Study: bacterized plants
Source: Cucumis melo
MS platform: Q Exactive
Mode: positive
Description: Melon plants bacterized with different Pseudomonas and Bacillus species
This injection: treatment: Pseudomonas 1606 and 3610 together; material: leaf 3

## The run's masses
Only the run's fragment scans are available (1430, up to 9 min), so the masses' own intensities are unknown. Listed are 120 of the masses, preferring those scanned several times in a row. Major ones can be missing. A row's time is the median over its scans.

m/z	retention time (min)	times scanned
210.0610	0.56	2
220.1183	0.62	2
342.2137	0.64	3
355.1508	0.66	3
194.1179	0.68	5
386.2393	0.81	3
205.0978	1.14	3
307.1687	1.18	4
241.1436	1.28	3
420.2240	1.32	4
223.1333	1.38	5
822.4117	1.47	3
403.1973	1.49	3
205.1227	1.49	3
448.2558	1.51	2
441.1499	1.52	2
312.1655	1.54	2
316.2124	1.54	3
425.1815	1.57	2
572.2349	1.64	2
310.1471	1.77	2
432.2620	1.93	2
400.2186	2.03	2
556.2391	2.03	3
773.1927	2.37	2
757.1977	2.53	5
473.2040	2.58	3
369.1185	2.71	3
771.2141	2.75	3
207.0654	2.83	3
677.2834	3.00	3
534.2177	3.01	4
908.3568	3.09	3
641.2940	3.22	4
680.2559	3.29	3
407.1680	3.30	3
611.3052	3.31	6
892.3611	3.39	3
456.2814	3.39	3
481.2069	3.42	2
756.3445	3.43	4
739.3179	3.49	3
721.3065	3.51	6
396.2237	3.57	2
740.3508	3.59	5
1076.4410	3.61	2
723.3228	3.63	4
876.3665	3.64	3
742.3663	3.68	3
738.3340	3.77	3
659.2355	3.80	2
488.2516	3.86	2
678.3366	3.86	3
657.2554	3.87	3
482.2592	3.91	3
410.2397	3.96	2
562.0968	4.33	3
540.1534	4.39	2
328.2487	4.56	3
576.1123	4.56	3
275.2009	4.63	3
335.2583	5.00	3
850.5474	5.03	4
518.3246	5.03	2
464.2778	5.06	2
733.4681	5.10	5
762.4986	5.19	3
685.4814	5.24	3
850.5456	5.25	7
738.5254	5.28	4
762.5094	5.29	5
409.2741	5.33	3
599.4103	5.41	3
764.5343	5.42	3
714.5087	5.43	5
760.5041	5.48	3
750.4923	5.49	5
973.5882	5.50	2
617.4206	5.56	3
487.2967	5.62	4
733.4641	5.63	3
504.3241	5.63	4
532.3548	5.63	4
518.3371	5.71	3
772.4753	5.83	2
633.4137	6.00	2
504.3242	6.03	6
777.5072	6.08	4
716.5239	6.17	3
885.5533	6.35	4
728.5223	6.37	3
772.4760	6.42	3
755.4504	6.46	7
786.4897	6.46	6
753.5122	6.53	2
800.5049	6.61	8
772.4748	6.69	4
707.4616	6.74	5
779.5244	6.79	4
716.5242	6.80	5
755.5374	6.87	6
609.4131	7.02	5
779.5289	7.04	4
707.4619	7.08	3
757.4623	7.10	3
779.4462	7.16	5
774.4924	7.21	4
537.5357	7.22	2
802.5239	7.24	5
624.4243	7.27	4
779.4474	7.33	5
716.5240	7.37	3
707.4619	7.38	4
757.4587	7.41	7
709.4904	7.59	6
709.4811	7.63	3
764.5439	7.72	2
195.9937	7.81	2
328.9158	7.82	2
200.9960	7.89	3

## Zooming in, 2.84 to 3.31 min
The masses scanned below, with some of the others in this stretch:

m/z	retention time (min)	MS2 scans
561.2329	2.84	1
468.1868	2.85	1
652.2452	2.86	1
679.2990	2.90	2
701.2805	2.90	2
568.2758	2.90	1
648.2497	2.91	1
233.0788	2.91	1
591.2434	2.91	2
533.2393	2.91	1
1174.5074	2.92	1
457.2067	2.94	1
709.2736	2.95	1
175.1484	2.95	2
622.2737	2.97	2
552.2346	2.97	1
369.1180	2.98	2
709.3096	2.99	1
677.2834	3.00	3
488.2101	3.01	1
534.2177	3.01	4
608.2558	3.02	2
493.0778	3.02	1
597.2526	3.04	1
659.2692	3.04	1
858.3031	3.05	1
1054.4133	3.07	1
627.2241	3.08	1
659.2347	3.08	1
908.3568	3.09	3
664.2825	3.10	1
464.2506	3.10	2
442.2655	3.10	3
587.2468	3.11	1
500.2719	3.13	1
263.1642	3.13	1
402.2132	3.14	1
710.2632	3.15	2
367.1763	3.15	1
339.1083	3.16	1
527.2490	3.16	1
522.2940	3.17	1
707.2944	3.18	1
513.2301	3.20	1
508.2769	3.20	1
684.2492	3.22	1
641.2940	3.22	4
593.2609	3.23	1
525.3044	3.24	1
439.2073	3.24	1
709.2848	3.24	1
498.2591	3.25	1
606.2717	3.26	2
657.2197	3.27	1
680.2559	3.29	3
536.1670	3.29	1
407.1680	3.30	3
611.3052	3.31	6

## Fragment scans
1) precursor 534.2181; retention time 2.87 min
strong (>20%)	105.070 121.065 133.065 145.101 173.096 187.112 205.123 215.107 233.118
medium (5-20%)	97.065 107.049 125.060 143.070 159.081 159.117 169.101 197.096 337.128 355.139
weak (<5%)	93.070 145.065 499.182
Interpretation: Likely formula C23H32O13 ([M+NH4]+, ion C23H36NO13+). Confidence 1.00.
Annotated peaks: 93.070 C7H9+; 97.065 C6H9O+; 105.070 C8H9+; 107.049 C7H7O+; 121.065 C8H9O+; 125.060 C7H9O2+; 133.065 C9H9O+; 143.070 C7H11O3+; 145.065 C10H9O+; 145.101 C11H13+; 159.081 C11H11O+; 159.117 C12H15+; 169.101 C13H13+; 173.096 C12H13O+; 187.112 C13H15O+; 197.096 C14H13O+; 205.123 C13H17O2+; 215.107 C14H15O2+; 233.118 C14H17O3+; 337.128 C17H21O7+; 355.139 C17H23O8+; 499.182 C23H31O12+

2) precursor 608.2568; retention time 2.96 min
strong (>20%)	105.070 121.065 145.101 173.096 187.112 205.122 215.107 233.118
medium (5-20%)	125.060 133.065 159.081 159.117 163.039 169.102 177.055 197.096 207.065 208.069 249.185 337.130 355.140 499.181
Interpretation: Best ion formula, uncertain: C26H42NO15+. Confidence 0.68.
Annotated peaks: 105.070 C8H9+; 121.065 C8H9O+; 125.060 C7H9O2+; 133.065 C9H9O+; 145.101 C11H13+; 159.081 C11H11O+; 159.117 C12H15+; 163.039 C9H7O3+; 169.102 C13H13+; 173.096 C12H13O+; 177.055 C10H9O3+; 187.112 C13H15O+; 197.096 C14H13O+; 205.122 C13H17O2+; 207.065 C11H11O4+; 215.107 C14H15O2+; 233.118 C14H17O3+; 249.185 C16H25O2+; 355.140 C17H23O8+; 499.181 C23H31O12+

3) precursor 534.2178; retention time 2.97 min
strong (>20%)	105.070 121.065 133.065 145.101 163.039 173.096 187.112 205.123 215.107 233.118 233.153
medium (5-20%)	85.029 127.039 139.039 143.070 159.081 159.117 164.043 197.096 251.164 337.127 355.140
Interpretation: Likely formula C23H32O13 ([M+NH4]+, ion C23H36NO13+). Confidence 0.97.
Annotated peaks: 85.029 C4H5O2+; 105.070 C8H9+; 121.065 C8H9O+; 127.039 C6H7O3+; 133.065 C9H9O+; 139.039 C7H7O3+; 143.070 C7H11O3+; 145.101 C11H13+; 159.081 C11H11O+; 159.117 C12H15+; 163.039 C9H7O3+; 173.096 C12H13O+; 187.112 C13H15O+; 197.096 C14H13O+; 205.123 C13H17O2+; 215.107 C14H15O2+; 233.118 C14H17O3+; 233.153 C15H21O2+; 251.164 C15H23O3+; 337.127 C17H21O7+; 355.140 C17H23O8+

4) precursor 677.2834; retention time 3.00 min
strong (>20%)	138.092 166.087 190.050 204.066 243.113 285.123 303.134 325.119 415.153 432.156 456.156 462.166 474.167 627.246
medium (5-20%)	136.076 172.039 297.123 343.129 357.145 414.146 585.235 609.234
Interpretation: Likely formula C35H40N4O10 ([M+H]+, ion C35H41N4O10+). Confidence 0.99. Likely class: Tetrapyrroles and derivatives.
Annotated peaks: 136.076 C8H10NO+; 138.092 C8H12NO+; 166.087 C9H12NO2+; 172.039 C10H6NO2+; 190.050 C10H8NO3+; 204.066 C11H10NO3+; 243.113 C14H15N2O2+; 285.123 C16H17N2O3+; 297.123 C17H17N2O3+; 303.134 C16H19N2O4+; 325.119 C18H17N2O4+; 343.129 C18H19N2O5+; 357.145 C19H21N2O5+; 414.146 C24H20N3O4+; 432.156 C24H22N3O5+; 456.156 C26H22N3O5+; 462.166 C25H24N3O6+; 474.167 C26H24N3O6+; 585.235 C32H33N4O7+; 609.234 C34H33N4O7+; 627.246 C34H35N4O8+

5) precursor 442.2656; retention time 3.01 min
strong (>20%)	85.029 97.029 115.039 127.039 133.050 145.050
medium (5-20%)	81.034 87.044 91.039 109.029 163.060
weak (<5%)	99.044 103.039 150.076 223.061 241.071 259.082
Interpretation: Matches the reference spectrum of 2-octoxy-6-[[(2S,3R,4S,5R)-3,4,5-trihydroxyoxan-2-yl]oxymethyl]oxane-3,4,5-triol. Formula C19H36O10, ion [M+NH4]+, structure CCCCCCCCOC1OC(COC2OCC(O)C(O)C2O)C(O)C(O)C1O. A positional isomer or stereoisomer could give the same spectrum. Compound class: Fatty Acyls.
Annotated peaks: 81.034 C5H5O+; 85.029 C4H5O2+; 87.044 C4H7O2+; 91.039 C3H7O3+; 97.029 C5H5O2+; 99.044 C5H7O2+; 103.039 C4H7O3+; 109.029 C6H5O2+; 115.039 C5H7O3+; 127.039 C6H7O3+; 133.050 C5H9O4+; 145.050 C6H9O4+; 150.076 C5H12NO4+; 163.060 C6H11O5+; 223.061 C11H11O5+; 241.071 C11H13O6+

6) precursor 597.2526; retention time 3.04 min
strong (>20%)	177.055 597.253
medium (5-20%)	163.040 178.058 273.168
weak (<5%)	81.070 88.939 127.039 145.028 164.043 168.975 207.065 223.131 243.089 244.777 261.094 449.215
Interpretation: Best ion formula, uncertain: C27H42NaO13+. Confidence 0.79.
Annotated peaks: 81.070 C6H9+; 127.039 C6H7O3+; 145.028 C9H5O2+; 163.040 C9H7O3+; 168.975 C4H2NaO6+; 177.055 C10H9O3+; 207.065 C11H11O4+; 223.131 C11H20NaO3+; 261.094 C9H18NaO7+; 273.168 C12H26NaO5+; 449.215 C22H34NaO8+; 597.253 precursor

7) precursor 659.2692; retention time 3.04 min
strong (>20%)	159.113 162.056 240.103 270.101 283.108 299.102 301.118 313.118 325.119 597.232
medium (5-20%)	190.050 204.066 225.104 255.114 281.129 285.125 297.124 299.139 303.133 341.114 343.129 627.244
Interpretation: Mass differences fit CH4O to 627.244. By mass alone: 159.113 C7H15N2O2+. No formula scored well. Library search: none.

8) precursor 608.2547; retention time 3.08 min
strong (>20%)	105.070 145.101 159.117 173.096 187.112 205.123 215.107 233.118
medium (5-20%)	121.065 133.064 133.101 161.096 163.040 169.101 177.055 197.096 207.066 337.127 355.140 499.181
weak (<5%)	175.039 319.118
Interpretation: Best ion formula, uncertain: C26H42NO15+. Confidence 0.68.
Annotated peaks: 105.070 C8H9+; 121.065 C8H9O+; 133.064 C9H9O+; 133.101 C10H13+; 145.101 C11H13+; 159.117 C12H15+; 161.096 C11H13O+; 163.040 C9H7O3+; 169.101 C13H13+; 173.096 C12H13O+; 175.039 C10H7O3+; 177.055 C10H9O3+; 187.112 C13H15O+; 197.096 C14H13O+; 205.123 C13H17O2+; 207.066 C11H11O4+; 215.107 C14H15O2+; 233.118 C14H17O3+; 319.118 C17H19O6+; 337.127 C17H21O7+; 355.140 C17H23O8+; 499.181 C23H31O12+

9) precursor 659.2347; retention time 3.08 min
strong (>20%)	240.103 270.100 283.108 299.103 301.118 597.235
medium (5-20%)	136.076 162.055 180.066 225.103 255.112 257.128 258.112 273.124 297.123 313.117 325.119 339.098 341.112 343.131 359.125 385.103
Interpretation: Best ion formula, uncertain: C34H35N4O10+. Confidence 0.67.
Annotated peaks: 136.076 C8H10NO+; 162.055 C9H8NO2+; 180.066 C9H10NO3+; 225.103 C14H13N2O+; 240.103 C15H14NO2+; 257.128 C15H17N2O2+; 258.112 C15H16NO3+; 270.100 C15H14N2O3+•; 273.124 C15H17N2O3+; 283.108 C16H15N2O3+; 297.123 C17H17N2O3+; 299.103 C16H15N2O4+; 301.118 C16H17N2O4+; 313.117 C17H17N2O4+; 325.119 C18H17N2O4+; 339.098 C18H15N2O5+; 341.112 C15H19NO8+•; 343.131 C18H19N2O5+; 359.125 C18H19N2O6+; 385.103 C19H17N2O7+; 597.235 C33H33N4O7+

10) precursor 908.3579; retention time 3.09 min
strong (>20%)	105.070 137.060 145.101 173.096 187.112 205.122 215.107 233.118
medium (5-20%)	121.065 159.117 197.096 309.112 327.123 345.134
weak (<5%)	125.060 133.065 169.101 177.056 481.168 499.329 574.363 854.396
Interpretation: By mass alone: 159.117 C12H15+, 145.101 C11H13+, 105.070 C8H9+. No formula scored well. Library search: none.

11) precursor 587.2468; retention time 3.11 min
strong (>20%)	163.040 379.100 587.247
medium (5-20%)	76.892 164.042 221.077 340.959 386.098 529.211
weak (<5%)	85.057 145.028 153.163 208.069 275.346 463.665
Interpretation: Best ion formula, uncertain: C29H40NaO11+. Confidence 0.79.
Annotated peaks: 145.028 C9H5O2+; 163.040 C9H7O3+; 379.100 C16H20NaO9+; 386.098 C18H19NaO8+•; 587.247 precursor

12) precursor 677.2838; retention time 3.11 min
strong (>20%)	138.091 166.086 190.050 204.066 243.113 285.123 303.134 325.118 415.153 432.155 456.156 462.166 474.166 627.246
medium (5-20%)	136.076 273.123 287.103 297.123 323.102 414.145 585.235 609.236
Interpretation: Likely formula C35H40N4O10 ([M+H]+, ion C35H41N4O10+). Confidence 0.99. Likely class: Tetrapyrroles and derivatives.
Annotated peaks: 136.076 C8H10NO+; 138.091 C8H12NO+; 166.086 C9H12NO2+; 190.050 C10H8NO3+; 204.066 C11H10NO3+; 243.113 C14H15N2O2+; 273.123 C15H17N2O3+; 285.123 C16H17N2O3+; 287.103 C15H15N2O4+; 297.123 C17H17N2O3+; 303.134 C16H19N2O4+; 323.102 C18H15N2O4+; 325.118 C18H17N2O4+; 414.145 C24H20N3O4+; 432.155 C24H22N3O5+; 456.156 C26H22N3O5+; 462.166 C25H24N3O6+; 474.166 C26H24N3O6+; 585.235 C32H33N4O7+; 609.236 C34H33N4O7+; 627.246 C34H35N4O8+

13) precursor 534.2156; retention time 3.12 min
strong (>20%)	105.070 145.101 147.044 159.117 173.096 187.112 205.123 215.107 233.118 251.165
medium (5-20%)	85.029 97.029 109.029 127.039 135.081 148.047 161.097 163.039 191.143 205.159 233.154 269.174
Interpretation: Candidate ion formulas, none certain: C18H36N3O15+ 0.63. If C18H36N3O15+: assigned ions: 269.174 C15H25O4+, 251.165 C15H23O3+, 233.154 C15H21O2+, 233.118 C14H17O3+, 215.107 C14H15O2+, 205.159 C14H21O+, 205.123 C13H17O2+, 191.143 C13H19O+, 187.112 C13H15O+, 173.096 C12H13O+, 163.039 C9H7O3+, 161.097 C11H13O+, 159.117 C12H15+, 147.044 C9H7O2+, 145.101 C11H13+, 135.081 C9H11O+, 127.039 C6H7O3+, 109.029 C6H5O2+, 105.070 C8H9+, 97.029 C5H5O2+, 85.029 C4H5O2+. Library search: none.

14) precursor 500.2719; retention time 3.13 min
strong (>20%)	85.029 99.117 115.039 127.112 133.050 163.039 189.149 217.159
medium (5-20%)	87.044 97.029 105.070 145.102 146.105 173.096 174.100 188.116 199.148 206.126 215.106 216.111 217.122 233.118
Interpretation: Likely formula C21H38O12 ([M+NH4]+, ion C21H42NO12+). Confidence 0.88. Likely class: Fatty Acyls.
Annotated peaks: 85.029 C4H5O2+; 87.044 C4H7O2+; 97.029 C5H5O2+; 99.117 C7H15+; 105.070 C8H9+; 115.039 C5H7O3+; 127.112 C8H15O+; 133.050 C5H9O4+; 145.102 C11H13+; 163.039 C9H7O3+; 173.096 C12H13O+; 189.149 C10H21O3+; 199.148 C15H19+; 215.106 C14H15O2+; 217.122 C14H17O2+; 217.159 C15H21O+; 233.118 C14H17O3+

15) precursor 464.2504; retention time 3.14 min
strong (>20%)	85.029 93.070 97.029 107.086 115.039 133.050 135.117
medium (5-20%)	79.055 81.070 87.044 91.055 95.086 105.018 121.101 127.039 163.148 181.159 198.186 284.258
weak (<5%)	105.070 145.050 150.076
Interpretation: C21H34O10, [M+NH4]+: O(CC1=CCC2CC1C2(C)C)C1OC(COC2OCC(O)(CO)C2O)C(O)C(O)C1O or an isomer (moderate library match). Class: Lipids and lipid-like molecules > Prenol lipids.
Annotated peaks: 79.055 C6H7+; 81.070 C6H9+; 85.029 C4H5O2+; 87.044 C4H7O2+; 91.055 C7H7+; 93.070 C7H9+; 95.086 C7H11+; 97.029 C5H5O2+; 105.070 C8H9+; 107.086 C8H11+; 115.039 C5H7O3+; 127.039 C6H7O3+; 133.050 C5H9O4+; 135.117 C10H15+; 145.050 C6H9O4+; 150.076 C5H12NO4+

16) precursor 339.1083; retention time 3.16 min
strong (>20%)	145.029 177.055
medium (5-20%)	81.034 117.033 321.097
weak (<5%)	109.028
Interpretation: [M+H-H2O]+ of C16H20O9; a weak lead is HY-N2723, COc1cc(C=CC(=O)OCC2OC(O)C(O)C(O)C2O)ccc1O or something close to it. Confidence 0.51.
Chance of each structure for C16H20O9 [M+H-H2O]+: HY-N2723, COc1cc(C=CC(=O)OCC2OC(O)C(O)C(O)C2O)ccc1O, p=0.19; Feruloyl Hexoside, COc1cc(C=CC(=O)OC2OC(CO)C(O)C(O)C2O)ccc1O, p=0.14; something else, p=0.67
Annotated peaks: 81.034 C5H5O+; 117.033 C8H5O+; 145.029 C9H5O2+; 177.055 C10H9O3+; 321.097 C16H17O7+

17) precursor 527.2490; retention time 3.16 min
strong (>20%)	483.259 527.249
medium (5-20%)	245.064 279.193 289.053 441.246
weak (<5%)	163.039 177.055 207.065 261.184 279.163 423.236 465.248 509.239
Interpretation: Likely formula C24H40O11 ([M+Na]+, ion C24H40NaO11+). Confidence 0.75.
Annotated peaks: 163.039 C9H7O3+; 177.055 C10H9O3+; 245.064 C8H14NaO7+; 261.184 C15H26NaO2+; 279.193 C15H28NaO3+; 289.053 C9H14NaO9+; 423.236 C21H36NaO7+; 441.246 C21H38NaO8+; 483.259 C23H40NaO9+; 527.249 precursor

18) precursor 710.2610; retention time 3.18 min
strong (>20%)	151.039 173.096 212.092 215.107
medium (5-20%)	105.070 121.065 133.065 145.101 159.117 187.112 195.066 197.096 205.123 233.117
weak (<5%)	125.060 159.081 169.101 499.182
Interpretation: Candidate ion formulas, none certain: C40H40NO11+ 0.56. Top candidate: [M+H]+ of C40H39NO11. If C40H40NO11+: fragments: 233.117 C14H17O3+, 215.107 C14H15O2+, 212.092 C10H14NO4+, 205.123 C13H17O2+, 197.096 C14H13O+, 195.066 C10H11O4+, 187.112 C13H15O+, 173.096 C12H13O+, 159.117 C12H15+, 151.039 C8H7O3+, 145.101 C11H13+, 133.065 C9H9O+, 121.065 C8H9O+, 105.070 C8H9+. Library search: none.

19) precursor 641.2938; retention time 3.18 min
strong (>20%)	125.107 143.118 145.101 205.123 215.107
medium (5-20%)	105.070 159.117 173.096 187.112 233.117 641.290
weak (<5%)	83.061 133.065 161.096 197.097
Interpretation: By mass alone: 159.117 C12H15+, 145.101 C11H13+, 143.118 C7H15N2O+, 125.107 C7H13N2+, 105.070 C8H9+. Candidate ion formulas, none certain: C30H45N2O13+ 0.17. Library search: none.

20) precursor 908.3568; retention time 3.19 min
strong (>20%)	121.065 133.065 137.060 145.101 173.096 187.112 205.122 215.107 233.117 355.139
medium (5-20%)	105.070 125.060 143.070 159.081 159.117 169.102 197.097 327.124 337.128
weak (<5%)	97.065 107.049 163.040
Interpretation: By mass alone: 169.102 C13H13+, 159.117 C12H15+, 145.101 C11H13+, 143.070 C7H11O3+, 125.060 C7H9O2+, 121.065 C8H9O+, 105.070 C8H9+. No formula scored well. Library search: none.

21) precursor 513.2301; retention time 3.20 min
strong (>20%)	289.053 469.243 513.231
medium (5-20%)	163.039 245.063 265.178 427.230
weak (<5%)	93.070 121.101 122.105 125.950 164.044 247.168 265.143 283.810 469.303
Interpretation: Mass differences fit C3H2O3 to 427.230. By mass alone: 121.101 C9H13+, 93.070 C7H9+. Candidate ion formulas, none certain: C23H38NaO11+ 0.14. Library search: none.

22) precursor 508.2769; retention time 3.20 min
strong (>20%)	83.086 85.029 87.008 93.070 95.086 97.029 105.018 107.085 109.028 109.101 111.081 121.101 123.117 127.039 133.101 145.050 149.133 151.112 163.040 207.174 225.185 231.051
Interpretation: By mass alone: 151.112 C10H15O+, 149.133 C11H17+, 145.050 C6H9O4+, 133.101 C10H13+, 127.039 C6H7O3+, 123.117 C9H15+, 121.101 C9H13+, 111.081 C7H11O+, 109.101 C8H13+, 109.028 C6H5O2+, 107.085 C8H11+, 105.018 C3H5O4+, 97.029 C5H5O2+, 95.086 C7H11+, 93.070 C7H9+, 87.008 C3H3O3+, 85.029 C4H5O2+, 83.086 C6H11+. Candidate ion formulas, none certain: C24H46NO6S2+ 0.10. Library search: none.

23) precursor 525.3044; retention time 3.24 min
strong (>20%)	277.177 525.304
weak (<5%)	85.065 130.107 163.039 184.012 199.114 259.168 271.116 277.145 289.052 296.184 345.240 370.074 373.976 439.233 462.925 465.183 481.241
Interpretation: Best ion formula, uncertain: C26H46NaO9+. Confidence 0.72.
Annotated peaks: 163.039 C9H7O3+; 271.116 C11H20NaO6+; 277.177 C15H26NaO3+; 289.052 C9H14NaO9+; 345.240 C20H34NaO3+; 481.241 C23H38NaO9+; 525.304 precursor

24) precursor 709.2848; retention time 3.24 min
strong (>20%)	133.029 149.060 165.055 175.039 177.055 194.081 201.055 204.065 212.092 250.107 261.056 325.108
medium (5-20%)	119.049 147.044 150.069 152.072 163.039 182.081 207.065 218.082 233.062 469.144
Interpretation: No formula scored well. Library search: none.

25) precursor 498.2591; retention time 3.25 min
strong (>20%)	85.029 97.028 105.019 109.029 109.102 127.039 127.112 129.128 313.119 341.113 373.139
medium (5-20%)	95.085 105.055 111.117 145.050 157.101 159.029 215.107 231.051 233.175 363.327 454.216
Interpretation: By mass alone: 157.101 C12H13+, 129.128 C8H17O+, 127.112 C8H15O+, 127.039 C6H7O3+, 111.117 C8H15+, 109.102 C8H13+, 109.029 C6H5O2+, 105.055 C4H9O3+, 105.019 C3H5O4+, 97.028 C5H5O2+, 95.085 C7H11+, 85.029 C4H5O2+. No formula scored well. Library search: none.

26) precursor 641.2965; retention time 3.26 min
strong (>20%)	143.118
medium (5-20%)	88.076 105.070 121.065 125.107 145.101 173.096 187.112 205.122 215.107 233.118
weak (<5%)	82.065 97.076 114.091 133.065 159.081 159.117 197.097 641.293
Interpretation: By mass alone: 145.101 C11H13+, 143.118 C7H15N2O+, 125.107 C7H13N2+, 121.065 C8H9O+, 105.070 C8H9+, 88.076 C4H10NO+. No formula scored well. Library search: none.

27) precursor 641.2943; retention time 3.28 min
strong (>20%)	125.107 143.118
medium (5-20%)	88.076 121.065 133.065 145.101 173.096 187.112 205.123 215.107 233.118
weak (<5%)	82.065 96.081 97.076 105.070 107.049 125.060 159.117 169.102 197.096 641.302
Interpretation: By mass alone: 145.101 C11H13+, 143.118 C7H15N2O+, 125.107 C7H13N2+, 121.065 C8H9O+, 88.076 C4H10NO+. Candidate ion formulas, none certain: C30H45N2O13+ 0.11. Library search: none.

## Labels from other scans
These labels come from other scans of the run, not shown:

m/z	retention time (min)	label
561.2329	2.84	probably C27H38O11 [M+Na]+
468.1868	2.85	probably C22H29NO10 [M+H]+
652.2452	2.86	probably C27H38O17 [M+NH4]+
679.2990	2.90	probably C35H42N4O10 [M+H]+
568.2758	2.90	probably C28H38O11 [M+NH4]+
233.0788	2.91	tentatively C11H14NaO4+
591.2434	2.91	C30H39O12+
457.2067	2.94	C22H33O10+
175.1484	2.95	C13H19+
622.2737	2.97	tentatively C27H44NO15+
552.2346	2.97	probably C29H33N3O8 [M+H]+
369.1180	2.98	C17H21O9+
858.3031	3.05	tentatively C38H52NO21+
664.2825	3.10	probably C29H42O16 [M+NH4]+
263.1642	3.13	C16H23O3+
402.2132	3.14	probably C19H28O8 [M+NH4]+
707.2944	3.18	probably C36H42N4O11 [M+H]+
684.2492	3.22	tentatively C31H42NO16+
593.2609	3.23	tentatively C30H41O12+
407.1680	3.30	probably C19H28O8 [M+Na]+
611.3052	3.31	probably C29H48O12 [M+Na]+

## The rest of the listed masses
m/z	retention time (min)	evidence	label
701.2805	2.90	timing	probably [M+Na]+ of the molecule that gives 679.2990 (C35H42N4O10)
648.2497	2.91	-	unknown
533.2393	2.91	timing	probably [M+H-H2O]+ of the molecule that gives 568.2758 (C28H38O11)
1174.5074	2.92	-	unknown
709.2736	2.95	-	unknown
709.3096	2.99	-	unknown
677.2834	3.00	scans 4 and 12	probably C35H40N4O10 [M+H]+
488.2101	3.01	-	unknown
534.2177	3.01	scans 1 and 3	probably C23H32O13 [M+NH4]+
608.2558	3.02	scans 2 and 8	tentatively C26H42NO15+
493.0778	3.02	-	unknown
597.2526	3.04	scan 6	tentatively C27H42NaO13+
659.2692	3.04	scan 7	unknown
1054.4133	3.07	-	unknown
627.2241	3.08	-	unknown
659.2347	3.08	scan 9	tentatively C34H35N4O10+
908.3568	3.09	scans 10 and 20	unknown
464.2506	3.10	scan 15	tentatively CC1(C)C2CC=C(COC3OC(COC4OCC(O)(CO)C4O)C(O)C(O)C3O)C1C2 or an isomer, C21H34O10 [M+NH4]+
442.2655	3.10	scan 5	putatively 2-octoxy-6-[[(2S,3R,4S,5R)-3,4,5-trihydroxyoxan-2-yl]oxymethyl]oxane-3,4,5-triol or an isomer, C19H36O10 [M+NH4]+
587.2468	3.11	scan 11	tentatively C29H40NaO11+
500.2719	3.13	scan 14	probably C21H38O12 [M+NH4]+
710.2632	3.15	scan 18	unknown
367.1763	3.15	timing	probably [M+H-H2O]+ of the molecule that gives 402.2132 (C19H28O8)
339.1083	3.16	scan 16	tentatively HY-N2723 or an isomer, C16H20O9 [M+H-H2O]+
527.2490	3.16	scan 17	probably C24H40O11 [M+Na]+
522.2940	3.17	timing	probably [M+NH4]+ of the molecule that gives 527.2490 (C24H40O11)
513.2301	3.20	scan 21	unknown
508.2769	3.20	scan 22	unknown
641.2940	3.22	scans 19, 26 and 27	unknown
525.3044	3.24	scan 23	tentatively C26H46NaO9+
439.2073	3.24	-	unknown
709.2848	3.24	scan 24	unknown
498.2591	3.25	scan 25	unknown
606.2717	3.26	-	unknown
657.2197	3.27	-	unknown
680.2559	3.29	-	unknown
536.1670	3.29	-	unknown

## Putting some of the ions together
- At 2.90 min, 2 masses probably come from one molecule, C35H42N4O10: 679.2990 [M+H]+ and 701.2805 [M+Na]+.
- At 2.90 min, 2 masses probably come from one molecule, C28H38O11: 568.2758 [M+NH4]+ and 533.2393 [M+H-H2O]+.
- At 3.14 min, 2 masses probably come from one molecule, C19H28O8: 402.2132 [M+NH4]+ and 367.1763 [M+H-H2O]+.
- At 3.16 min, 2 masses probably come from one molecule, C24H40O11: 527.2490 [M+Na]+ and 522.2940 [M+NH4]+.